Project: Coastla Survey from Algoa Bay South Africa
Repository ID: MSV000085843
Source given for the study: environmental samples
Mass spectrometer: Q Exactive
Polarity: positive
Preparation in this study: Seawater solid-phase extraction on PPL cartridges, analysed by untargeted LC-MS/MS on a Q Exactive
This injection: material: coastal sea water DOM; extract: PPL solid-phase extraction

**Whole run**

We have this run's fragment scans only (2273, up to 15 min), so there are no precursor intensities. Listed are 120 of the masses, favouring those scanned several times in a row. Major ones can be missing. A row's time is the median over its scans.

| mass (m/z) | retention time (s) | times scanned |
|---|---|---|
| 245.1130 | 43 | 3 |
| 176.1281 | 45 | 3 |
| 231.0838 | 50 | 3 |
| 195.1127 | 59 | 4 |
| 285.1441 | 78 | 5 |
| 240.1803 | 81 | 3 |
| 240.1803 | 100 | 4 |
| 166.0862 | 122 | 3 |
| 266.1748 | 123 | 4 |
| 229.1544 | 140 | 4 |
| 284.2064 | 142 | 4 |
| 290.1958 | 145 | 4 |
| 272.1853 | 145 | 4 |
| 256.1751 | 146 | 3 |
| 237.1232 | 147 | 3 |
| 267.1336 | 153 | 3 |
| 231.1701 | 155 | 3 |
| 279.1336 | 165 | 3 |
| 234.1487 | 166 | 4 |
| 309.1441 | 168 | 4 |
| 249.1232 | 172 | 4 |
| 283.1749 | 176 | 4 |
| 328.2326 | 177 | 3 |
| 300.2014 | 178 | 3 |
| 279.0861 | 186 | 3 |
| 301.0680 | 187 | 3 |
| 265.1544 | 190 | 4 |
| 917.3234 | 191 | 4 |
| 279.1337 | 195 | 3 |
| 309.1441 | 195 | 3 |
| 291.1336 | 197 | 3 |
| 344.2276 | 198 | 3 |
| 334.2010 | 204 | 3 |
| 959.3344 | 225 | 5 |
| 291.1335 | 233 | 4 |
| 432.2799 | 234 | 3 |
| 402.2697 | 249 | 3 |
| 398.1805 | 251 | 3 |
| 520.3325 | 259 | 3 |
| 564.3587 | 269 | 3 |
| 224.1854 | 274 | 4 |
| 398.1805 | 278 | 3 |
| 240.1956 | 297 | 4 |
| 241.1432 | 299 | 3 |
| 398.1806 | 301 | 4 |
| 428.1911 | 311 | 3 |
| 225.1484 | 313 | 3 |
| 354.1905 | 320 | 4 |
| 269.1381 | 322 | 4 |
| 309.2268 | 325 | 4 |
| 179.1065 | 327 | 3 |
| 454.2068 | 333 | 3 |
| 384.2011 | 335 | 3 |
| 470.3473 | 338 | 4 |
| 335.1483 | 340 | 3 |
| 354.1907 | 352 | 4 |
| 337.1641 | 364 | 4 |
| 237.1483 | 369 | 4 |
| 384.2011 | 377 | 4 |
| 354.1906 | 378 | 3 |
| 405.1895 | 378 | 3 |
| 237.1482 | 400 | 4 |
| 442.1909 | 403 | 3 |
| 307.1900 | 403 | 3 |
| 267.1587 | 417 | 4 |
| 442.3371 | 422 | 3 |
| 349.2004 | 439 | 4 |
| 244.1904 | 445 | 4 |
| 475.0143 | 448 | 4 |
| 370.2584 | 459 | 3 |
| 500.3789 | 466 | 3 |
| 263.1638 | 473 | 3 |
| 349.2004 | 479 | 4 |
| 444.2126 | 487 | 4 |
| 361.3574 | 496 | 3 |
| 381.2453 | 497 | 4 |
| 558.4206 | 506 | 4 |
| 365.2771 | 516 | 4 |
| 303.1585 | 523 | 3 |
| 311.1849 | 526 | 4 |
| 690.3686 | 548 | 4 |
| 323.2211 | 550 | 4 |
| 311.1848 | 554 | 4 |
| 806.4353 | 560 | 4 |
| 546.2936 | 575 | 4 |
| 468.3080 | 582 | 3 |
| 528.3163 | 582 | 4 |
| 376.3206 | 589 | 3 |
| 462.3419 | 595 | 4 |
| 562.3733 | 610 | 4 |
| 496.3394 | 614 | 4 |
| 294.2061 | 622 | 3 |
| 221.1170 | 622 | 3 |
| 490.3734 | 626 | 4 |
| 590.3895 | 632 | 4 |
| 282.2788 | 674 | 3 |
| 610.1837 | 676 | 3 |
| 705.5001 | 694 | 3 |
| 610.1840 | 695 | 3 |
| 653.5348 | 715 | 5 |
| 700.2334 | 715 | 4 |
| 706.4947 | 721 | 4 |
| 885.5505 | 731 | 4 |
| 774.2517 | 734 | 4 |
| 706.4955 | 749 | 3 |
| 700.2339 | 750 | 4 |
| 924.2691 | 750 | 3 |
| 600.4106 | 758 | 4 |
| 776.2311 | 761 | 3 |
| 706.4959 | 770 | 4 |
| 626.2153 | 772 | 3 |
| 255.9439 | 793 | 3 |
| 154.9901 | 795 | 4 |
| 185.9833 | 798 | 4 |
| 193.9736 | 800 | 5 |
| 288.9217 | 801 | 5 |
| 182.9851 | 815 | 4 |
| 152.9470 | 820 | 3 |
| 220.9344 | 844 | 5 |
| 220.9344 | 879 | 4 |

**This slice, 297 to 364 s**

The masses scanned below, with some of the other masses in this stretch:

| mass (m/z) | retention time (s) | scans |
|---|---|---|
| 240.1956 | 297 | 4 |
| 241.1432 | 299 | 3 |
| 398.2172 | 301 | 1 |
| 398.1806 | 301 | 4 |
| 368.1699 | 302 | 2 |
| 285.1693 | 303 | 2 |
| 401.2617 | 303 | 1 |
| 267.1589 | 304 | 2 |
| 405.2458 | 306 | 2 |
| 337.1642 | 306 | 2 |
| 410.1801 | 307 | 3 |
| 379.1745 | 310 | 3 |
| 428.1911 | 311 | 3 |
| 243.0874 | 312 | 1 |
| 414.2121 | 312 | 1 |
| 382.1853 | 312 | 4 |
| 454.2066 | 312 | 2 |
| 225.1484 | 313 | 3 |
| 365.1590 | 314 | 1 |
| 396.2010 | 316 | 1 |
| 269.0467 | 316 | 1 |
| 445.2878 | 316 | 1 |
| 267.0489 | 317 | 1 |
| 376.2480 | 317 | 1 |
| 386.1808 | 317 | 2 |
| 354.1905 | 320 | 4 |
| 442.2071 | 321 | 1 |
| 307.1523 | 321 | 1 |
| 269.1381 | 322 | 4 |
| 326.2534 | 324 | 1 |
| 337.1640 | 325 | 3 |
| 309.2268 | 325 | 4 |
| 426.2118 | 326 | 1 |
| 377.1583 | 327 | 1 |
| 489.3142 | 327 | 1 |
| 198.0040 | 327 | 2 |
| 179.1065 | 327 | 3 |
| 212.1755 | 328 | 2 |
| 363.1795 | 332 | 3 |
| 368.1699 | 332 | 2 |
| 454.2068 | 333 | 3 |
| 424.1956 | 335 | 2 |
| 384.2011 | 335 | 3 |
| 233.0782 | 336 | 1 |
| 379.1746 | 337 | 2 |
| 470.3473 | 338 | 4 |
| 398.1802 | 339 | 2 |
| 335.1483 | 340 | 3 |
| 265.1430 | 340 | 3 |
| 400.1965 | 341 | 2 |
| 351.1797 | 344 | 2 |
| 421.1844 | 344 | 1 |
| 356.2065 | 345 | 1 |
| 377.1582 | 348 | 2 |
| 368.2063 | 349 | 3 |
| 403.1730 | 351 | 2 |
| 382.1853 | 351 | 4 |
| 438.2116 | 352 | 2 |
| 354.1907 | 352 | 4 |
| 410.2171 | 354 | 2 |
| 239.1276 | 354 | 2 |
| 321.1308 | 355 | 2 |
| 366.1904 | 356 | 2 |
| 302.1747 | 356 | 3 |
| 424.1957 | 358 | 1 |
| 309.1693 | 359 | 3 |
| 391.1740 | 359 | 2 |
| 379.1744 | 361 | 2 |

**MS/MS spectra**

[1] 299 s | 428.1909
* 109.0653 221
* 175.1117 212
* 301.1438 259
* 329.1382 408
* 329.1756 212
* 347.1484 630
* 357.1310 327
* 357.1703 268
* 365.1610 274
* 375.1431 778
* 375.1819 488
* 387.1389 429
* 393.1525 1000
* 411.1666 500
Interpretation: Ion C20H30NO9+, likely [M+NH4]+ of C20H26O9; structure open.

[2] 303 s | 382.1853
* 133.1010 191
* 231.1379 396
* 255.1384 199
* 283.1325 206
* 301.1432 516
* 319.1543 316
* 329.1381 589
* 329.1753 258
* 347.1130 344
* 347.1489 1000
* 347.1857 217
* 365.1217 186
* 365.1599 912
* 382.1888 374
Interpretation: Ion C19H28NO7+, likely [M+NH4]+ of C19H24O7; structure open.
Peak assignments:
  133.1010 C10H13+
  231.1379 C15H19O2+
  255.1384 C17H19O2+
  283.1325 C18H19O3+
  301.1432 C18H21O4+
  319.1543 C18H23O5+
  329.1381 C19H21O5+
  347.1489 C19H23O6+
  365.1599 C19H25O7+
  382.1888 C19H28NO7+ precursor

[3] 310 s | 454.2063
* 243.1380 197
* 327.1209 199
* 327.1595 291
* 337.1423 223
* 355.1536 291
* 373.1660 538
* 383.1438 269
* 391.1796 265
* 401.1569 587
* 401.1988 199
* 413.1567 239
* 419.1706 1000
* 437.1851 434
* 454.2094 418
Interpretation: Ion C22H32NO9+, likely [M+NH4]+ of C22H28O9; structure open.

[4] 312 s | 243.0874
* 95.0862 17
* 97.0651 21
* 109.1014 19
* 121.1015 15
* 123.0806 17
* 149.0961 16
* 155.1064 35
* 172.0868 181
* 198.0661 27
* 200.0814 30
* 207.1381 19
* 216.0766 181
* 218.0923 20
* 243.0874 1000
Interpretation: [M+H]+ of C12H10N4O2; probably lumichrome, Cc1cc2nc3[nH]c(=O)[nH]c(=O)c3nc2cc1C or a near isomer.
Peak assignments:
  172.0868 C10H10N3+
  198.0661 C11H8N3O+
  200.0814 C11H10N3O+
  216.0766 C11H10N3O2+
  243.0874 C12H11N4O2+ precursor

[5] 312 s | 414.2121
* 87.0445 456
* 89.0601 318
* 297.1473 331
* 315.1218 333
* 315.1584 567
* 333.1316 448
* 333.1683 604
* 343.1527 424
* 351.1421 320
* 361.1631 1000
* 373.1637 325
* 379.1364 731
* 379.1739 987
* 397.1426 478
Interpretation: Composition C20H32NO8+; not identified further. A better scan would help confirm this.

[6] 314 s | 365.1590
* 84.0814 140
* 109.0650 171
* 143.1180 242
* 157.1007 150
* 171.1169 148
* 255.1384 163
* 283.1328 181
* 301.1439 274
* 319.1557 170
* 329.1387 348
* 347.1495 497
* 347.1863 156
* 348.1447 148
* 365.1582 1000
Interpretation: Level 4: C19H25O7+.
Peak assignments:
  109.0650 C7H9O+
  157.1007 C12H13+
  171.1169 C13H15+
  255.1384 C17H19O2+
  283.1328 C18H19O3+
  301.1439 C18H21O4+
  329.1387 C19H21O5+
  347.1495 C19H23O6+
  365.1582 C19H25O7+ precursor

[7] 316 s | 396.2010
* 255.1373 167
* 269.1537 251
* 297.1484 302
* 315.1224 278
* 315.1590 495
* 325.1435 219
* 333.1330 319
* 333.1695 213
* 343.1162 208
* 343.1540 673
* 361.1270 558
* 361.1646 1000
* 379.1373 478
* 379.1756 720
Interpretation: Ion C20H30NO7+, likely [M+NH4]+ of C20H26O7; structure open.
Peak assignments:
  269.1537 C18H21O2+
  297.1484 C19H21O3+
  315.1224 C18H19O5+
  315.1590 C19H23O4+
  325.1435 C20H21O4+
  333.1330 C18H21O6+
  333.1695 C19H25O5+
  343.1540 C20H23O5+
  361.1646 C20H25O6+
  379.1756 C20H27O7+

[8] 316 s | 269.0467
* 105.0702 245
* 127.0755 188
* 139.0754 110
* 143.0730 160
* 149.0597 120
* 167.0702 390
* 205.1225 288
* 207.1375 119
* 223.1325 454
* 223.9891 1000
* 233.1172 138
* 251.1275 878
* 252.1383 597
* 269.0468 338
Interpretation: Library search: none. No formula scored well. Neutral losses: C2H7N to 223.9891. Low-mass fragments fit 127.0755 C7H11O2+, 105.0702 C8H9+.

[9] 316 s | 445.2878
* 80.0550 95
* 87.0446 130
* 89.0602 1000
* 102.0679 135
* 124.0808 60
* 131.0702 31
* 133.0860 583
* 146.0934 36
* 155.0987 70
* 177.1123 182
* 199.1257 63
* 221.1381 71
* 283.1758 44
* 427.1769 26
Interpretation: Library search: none. No formula scored well. Low-mass fragments fit 133.0860 C6H13O3+, 89.0602 C4H9O2+, 87.0446 C4H7O2+.

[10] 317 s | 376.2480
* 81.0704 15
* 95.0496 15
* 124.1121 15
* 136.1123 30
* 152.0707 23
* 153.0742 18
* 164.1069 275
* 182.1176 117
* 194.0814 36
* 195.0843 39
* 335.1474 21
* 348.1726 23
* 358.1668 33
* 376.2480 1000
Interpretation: Ion C22H34NO4+, likely [M+H]+ of C22H33NO4; structure open.
Peak assignments:
  81.0704 C6H9+
  95.0496 C6H7O+
  124.1121 C8H14N+
  136.1123 C9H14N+
  152.0707 C8H10NO2+
  164.1069 C10H14NO+
  182.1176 C10H16NO2+
  194.0814 C10H12NO3+
  376.2480 C22H34NO4+ precursor

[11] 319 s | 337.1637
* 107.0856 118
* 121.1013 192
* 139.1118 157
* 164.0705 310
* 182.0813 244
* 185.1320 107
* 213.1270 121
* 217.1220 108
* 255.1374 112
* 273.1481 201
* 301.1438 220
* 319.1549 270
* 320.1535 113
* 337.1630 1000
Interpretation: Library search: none. No formula scored well. Neutral losses: H2O to 319.1549, 2 H2O to 301.1438, CH2O2 + H2O to 273.1481. Low-mass fragments fit 139.1118 C9H15O+, 121.1013 C9H13+, 107.0856 C8H11+.

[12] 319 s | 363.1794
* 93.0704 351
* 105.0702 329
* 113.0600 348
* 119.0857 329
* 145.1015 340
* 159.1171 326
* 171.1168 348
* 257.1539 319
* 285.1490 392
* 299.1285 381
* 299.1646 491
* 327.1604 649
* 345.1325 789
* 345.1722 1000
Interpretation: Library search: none. No formula scored well. Neutral losses: 2 H2O to 327.1604, CH2O2 + H2O to 299.1646. Low-mass fragments fit 171.1168 C13H15+, 159.1171 C12H15+, 145.1015 C11H13+, 119.0857 C9H11+, 113.0600 C6H9O2+, 105.0702 C8H9+, 93.0704 C7H9+.

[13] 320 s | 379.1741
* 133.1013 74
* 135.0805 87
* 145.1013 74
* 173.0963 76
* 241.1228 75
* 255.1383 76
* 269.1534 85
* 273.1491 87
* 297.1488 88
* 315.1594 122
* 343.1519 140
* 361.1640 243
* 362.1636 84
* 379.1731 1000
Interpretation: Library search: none. No formula scored well. Neutral losses: H2O to 361.1640, CH2O2 + H2O to 315.1594. Low-mass fragments fit 145.1013 C11H13+, 135.0805 C9H11O+, 133.1013 C10H13+.

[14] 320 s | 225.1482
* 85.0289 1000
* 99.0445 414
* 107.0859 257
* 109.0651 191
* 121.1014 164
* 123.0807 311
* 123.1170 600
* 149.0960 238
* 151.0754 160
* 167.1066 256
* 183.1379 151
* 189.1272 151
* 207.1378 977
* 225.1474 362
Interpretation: Composition C13H21O3+; not identified further.
Peak assignments:
  85.0289 C4H5O2+
  99.0445 C5H7O2+
  107.0859 C8H11+
  109.0651 C7H9O+
  121.1014 C9H13+
  123.0807 C8H11O+
  123.1170 C9H15+
  149.0960 C10H13O+
  151.0754 C9H11O2+
  167.1066 C10H15O2+
  183.1379 C11H19O2+
  189.1272 C13H17O+
  207.1378 C13H19O2+
  225.1474 C13H21O3+ precursor

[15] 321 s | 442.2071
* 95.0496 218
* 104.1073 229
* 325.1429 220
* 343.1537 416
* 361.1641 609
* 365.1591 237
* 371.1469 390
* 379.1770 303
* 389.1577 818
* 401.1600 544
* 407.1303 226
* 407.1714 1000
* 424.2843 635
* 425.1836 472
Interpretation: Composition C21H32NO9+; not identified further.

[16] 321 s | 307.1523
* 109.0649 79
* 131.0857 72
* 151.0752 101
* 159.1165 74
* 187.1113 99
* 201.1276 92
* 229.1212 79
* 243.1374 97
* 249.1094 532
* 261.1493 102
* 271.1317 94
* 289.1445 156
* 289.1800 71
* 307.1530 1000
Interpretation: Ion C15H24NaO5+, likely [M+Na]+ of C15H24O5; structure open.
Peak assignments:
  109.0649 C7H9O+
  131.0857 C10H11+
  151.0752 C9H11O2+
  159.1165 C12H15+
  187.1113 C13H15O+
  201.1276 C14H17O+
  229.1212 C13H18NaO2+
  249.1094 C12H18NaO4+
  307.1530 C15H24NaO5+ precursor

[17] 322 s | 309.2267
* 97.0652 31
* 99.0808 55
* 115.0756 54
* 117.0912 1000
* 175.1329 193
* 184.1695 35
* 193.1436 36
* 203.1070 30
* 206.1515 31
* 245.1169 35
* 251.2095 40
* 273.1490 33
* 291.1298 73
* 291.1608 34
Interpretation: Ion C15H33O6+, likely [M+H]+ of C15H32O6; structure open.
Peak assignments:
  99.0808 C6H11O+
  115.0756 C6H11O2+
  117.0912 C6H13O2+
  175.1329 C9H19O3+

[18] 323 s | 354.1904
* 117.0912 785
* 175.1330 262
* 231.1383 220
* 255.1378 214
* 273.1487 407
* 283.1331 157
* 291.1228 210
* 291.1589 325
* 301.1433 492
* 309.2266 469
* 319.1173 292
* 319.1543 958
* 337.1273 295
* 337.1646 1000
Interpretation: Ion C18H28NO6+, likely [M+NH4]+ of C18H24O6; structure open.
Peak assignments:
  117.0912 C6H13O2+
  175.1330 C9H19O3+
  231.1383 C15H19O2+
  255.1378 C17H19O2+
  273.1487 C17H21O3+
  283.1331 C18H19O3+
  291.1228 C16H19O5+
  291.1589 C17H23O4+
  301.1433 C18H21O4+
  319.1543 C18H23O5+
  337.1646 C18H25O6+

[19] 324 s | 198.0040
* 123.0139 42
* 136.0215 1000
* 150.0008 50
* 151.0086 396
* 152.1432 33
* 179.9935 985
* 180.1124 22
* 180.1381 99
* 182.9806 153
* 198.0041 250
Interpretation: Ion C8H8NOS2+, likely [M+H]+ of C8H7NOS2; structure open. Class: Benzothiazoles.
Ranked candidates for C8H7NOS2 [M+H]+:
  2-methylsulfinyl-1,3-benzothiazole, CS(=O)c1nc2ccccc2s1 (in silico) 21%
  other 79%
Peak assignments:
  136.0215 C7H6NS+
  150.0008 C7H4NOS+
  151.0086 C7H5NOS+•
  179.9935 C8H6NS2+
  182.9806 C7H5NOS2+•
  198.0041 C8H8NOS2+ precursor

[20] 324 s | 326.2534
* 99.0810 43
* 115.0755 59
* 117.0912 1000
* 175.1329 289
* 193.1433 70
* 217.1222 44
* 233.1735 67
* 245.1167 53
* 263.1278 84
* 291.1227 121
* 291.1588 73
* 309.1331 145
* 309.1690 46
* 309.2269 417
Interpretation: Elutes with scan 17, and the two masses fit one molecule, C15H32O6, as [M+H]+ there and [M+NH4]+ here. So this ion is probably C15H36NO6+.
Peak assignments:
  99.0810 C6H11O+
  115.0755 C6H11O2+
  117.0912 C6H13O2+
  175.1329 C9H19O3+
  193.1433 C9H21O4+
  309.2269 C15H33O6+

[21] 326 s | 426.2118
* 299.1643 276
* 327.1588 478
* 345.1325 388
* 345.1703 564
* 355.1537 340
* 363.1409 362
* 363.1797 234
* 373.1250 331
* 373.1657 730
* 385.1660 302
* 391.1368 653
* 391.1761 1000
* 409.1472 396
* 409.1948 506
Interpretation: Ion C21H32NO8+, likely [M+NH4]+ of C21H28O8; structure open.
Peak assignments:
  299.1643 C19H23O3+
  327.1588 C20H23O4+
  345.1703 C20H25O5+
  355.1537 C21H23O5+
  373.1657 C21H25O6+
  391.1761 C21H27O7+

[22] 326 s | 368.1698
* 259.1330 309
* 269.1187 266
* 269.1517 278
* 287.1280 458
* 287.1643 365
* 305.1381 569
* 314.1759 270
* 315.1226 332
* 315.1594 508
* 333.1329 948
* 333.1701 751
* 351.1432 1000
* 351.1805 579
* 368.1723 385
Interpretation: Ion C18H26NO7+, likely [M+NH4]+ of C18H22O7; structure open.
Peak assignments:
  259.1330 C16H19O3+
  269.1187 C17H17O3+
  287.1280 C17H19O4+
  305.1381 C17H21O5+
  315.1226 C18H19O5+
  368.1723 C18H26NO7+ precursor

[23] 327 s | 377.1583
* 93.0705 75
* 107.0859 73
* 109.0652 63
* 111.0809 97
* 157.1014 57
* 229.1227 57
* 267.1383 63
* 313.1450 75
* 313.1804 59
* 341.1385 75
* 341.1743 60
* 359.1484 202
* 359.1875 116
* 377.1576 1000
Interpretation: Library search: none. No formula scored well. Neutral losses: H2O to 359.1484, 2 H2O to 341.1385. Low-mass fragments fit 157.1014 C12H13+, 111.0809 C7H11O+, 109.0652 C7H9O+, 107.0859 C8H11+, 93.0705 C7H9+.

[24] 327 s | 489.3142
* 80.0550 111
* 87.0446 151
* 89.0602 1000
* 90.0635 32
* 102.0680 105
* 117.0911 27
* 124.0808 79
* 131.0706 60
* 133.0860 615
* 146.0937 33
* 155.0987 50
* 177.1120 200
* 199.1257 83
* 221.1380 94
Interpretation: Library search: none. No formula scored well. Low-mass fragments fit 133.0860 C6H13O3+, 131.0706 C6H11O3+, 89.0602 C4H9O2+, 87.0446 C4H7O2+.

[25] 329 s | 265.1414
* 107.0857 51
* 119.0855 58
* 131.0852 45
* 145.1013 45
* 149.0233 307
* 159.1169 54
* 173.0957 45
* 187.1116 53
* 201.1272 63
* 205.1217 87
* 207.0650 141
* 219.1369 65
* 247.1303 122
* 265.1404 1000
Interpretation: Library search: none. No formula scored well. Neutral losses: CH2O2 to 219.1369, C2H4O2 to 205.1217. Low-mass fragments fit 149.0233 C8H5O3+, 107.0857 C8H11+.

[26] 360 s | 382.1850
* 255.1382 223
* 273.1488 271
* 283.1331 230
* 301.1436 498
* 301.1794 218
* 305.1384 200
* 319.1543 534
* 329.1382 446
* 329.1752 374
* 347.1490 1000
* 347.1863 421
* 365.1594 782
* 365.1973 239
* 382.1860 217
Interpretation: Ion C19H28NO7+, likely [M+NH4]+ of C19H24O7; structure open.
Peak assignments:
  255.1382 C17H19O2+
  273.1488 C17H21O3+
  283.1331 C18H19O3+
  301.1436 C18H21O4+
  305.1384 C17H21O5+
  319.1543 C18H23O5+
  329.1382 C19H21O5+
  347.1490 C19H23O6+
  365.1594 C19H25O7+
  382.1860 C19H28NO7+ precursor

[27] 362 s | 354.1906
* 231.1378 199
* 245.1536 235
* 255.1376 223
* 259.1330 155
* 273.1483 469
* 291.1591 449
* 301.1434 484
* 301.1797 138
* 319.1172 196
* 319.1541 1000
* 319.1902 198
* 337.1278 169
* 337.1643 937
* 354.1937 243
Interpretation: Ion C18H28NO6+, likely [M+NH4]+ of C18H24O6; structure open.
Peak assignments:
  231.1378 C15H19O2+
  245.1536 C16H21O2+
  255.1376 C17H19O2+
  259.1330 C16H19O3+
  273.1483 C17H21O3+
  291.1591 C17H23O4+
  301.1434 C18H21O4+
  319.1541 C18H23O5+
  337.1643 C18H25O6+
  354.1937 C18H28NO6+ precursor

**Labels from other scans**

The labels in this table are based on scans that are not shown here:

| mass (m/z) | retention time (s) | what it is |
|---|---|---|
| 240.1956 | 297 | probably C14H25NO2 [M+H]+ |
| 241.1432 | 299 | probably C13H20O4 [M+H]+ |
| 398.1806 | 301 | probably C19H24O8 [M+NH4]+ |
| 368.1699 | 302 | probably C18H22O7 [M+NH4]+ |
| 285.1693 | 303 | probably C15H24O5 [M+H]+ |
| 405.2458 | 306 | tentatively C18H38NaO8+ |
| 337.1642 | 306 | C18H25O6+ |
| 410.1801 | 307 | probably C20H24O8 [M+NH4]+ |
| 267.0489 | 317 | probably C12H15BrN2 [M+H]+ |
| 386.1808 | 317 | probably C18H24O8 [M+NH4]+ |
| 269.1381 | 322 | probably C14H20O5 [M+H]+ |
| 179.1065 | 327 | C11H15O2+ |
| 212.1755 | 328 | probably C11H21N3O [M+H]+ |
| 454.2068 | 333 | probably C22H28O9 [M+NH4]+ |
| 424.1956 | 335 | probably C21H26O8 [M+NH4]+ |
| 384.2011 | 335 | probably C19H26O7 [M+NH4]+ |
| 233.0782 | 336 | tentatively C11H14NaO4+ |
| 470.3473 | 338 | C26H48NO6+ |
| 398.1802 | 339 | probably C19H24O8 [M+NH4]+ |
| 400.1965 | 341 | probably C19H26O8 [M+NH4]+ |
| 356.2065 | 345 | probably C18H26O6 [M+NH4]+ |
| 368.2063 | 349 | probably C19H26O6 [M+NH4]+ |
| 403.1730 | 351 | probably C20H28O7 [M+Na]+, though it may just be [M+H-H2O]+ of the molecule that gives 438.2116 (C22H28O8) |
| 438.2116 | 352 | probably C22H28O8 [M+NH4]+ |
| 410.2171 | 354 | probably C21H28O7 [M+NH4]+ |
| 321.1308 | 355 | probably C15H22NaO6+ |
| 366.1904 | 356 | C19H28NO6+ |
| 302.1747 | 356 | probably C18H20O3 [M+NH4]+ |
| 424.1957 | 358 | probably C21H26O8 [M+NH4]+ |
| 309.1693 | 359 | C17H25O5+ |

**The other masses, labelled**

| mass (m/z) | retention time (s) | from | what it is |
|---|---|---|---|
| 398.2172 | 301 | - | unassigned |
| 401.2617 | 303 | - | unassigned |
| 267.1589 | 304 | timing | probably [M+H-H2O]+ of the molecule that gives 285.1693 (C15H24O5) |
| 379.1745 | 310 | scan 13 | unassigned |
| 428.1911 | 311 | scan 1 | probably C20H26O9 [M+NH4]+ |
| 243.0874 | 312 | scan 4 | likely lumichrome or an isomer, C12H10N4O2 [M+H]+ |
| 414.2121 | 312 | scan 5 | probably C20H32NO8+ |
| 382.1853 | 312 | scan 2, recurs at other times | probably C19H24O7 [M+NH4]+ (perhaps background, or a peak's tail) |
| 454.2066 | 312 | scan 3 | probably C22H28O9 [M+NH4]+ |
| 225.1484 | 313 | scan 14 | C13H21O3+ |
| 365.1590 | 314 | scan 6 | C19H25O7+ |
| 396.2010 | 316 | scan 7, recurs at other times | probably C20H26O7 [M+NH4]+ (perhaps background, or a peak's tail) |
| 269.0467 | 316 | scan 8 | unassigned |
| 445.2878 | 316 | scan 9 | unassigned |
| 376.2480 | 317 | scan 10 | probably C22H33NO4 [M+H]+ |
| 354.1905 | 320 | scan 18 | probably C18H24O6 [M+NH4]+ |
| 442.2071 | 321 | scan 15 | probably C21H32NO9+ |
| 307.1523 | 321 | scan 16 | probably C15H24O5 [M+Na]+ |
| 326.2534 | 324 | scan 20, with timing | probably [M+NH4]+ of the molecule that gives 309.2268 (C15H32O6) |
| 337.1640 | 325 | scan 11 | unassigned |
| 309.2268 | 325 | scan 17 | probably C15H32O6 [M+H]+ |
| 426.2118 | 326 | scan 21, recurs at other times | probably C21H28O8 [M+NH4]+ (perhaps background, or a peak's tail) |
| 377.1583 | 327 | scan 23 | unassigned |
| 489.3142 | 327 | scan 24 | unassigned |
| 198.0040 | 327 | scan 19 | probably C8H7NOS2 [M+H]+ |
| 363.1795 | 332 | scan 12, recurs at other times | unassigned (perhaps background, or a peak's tail) |
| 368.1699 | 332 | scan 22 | probably C18H22O7 [M+NH4]+ |
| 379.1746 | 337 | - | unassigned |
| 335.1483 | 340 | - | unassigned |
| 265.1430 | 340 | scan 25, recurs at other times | unassigned (perhaps background, or a peak's tail) |
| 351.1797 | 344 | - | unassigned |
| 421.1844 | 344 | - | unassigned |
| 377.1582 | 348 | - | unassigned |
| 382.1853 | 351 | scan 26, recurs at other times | probably C19H24O7 [M+NH4]+ (perhaps background, or a peak's tail) |
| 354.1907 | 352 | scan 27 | probably C18H24O6 [M+NH4]+ |
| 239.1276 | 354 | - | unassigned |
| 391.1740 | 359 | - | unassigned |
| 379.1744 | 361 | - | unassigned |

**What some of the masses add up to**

- At 303 s, 2 masses probably come from one molecule, C15H24O5: 285.1693 [M+H]+ and 267.1589 [M+H-H2O]+.
- At 325 s, 2 masses probably come from one molecule, C15H32O6: 309.2268 [M+H]+ and 326.2534 [M+NH4]+.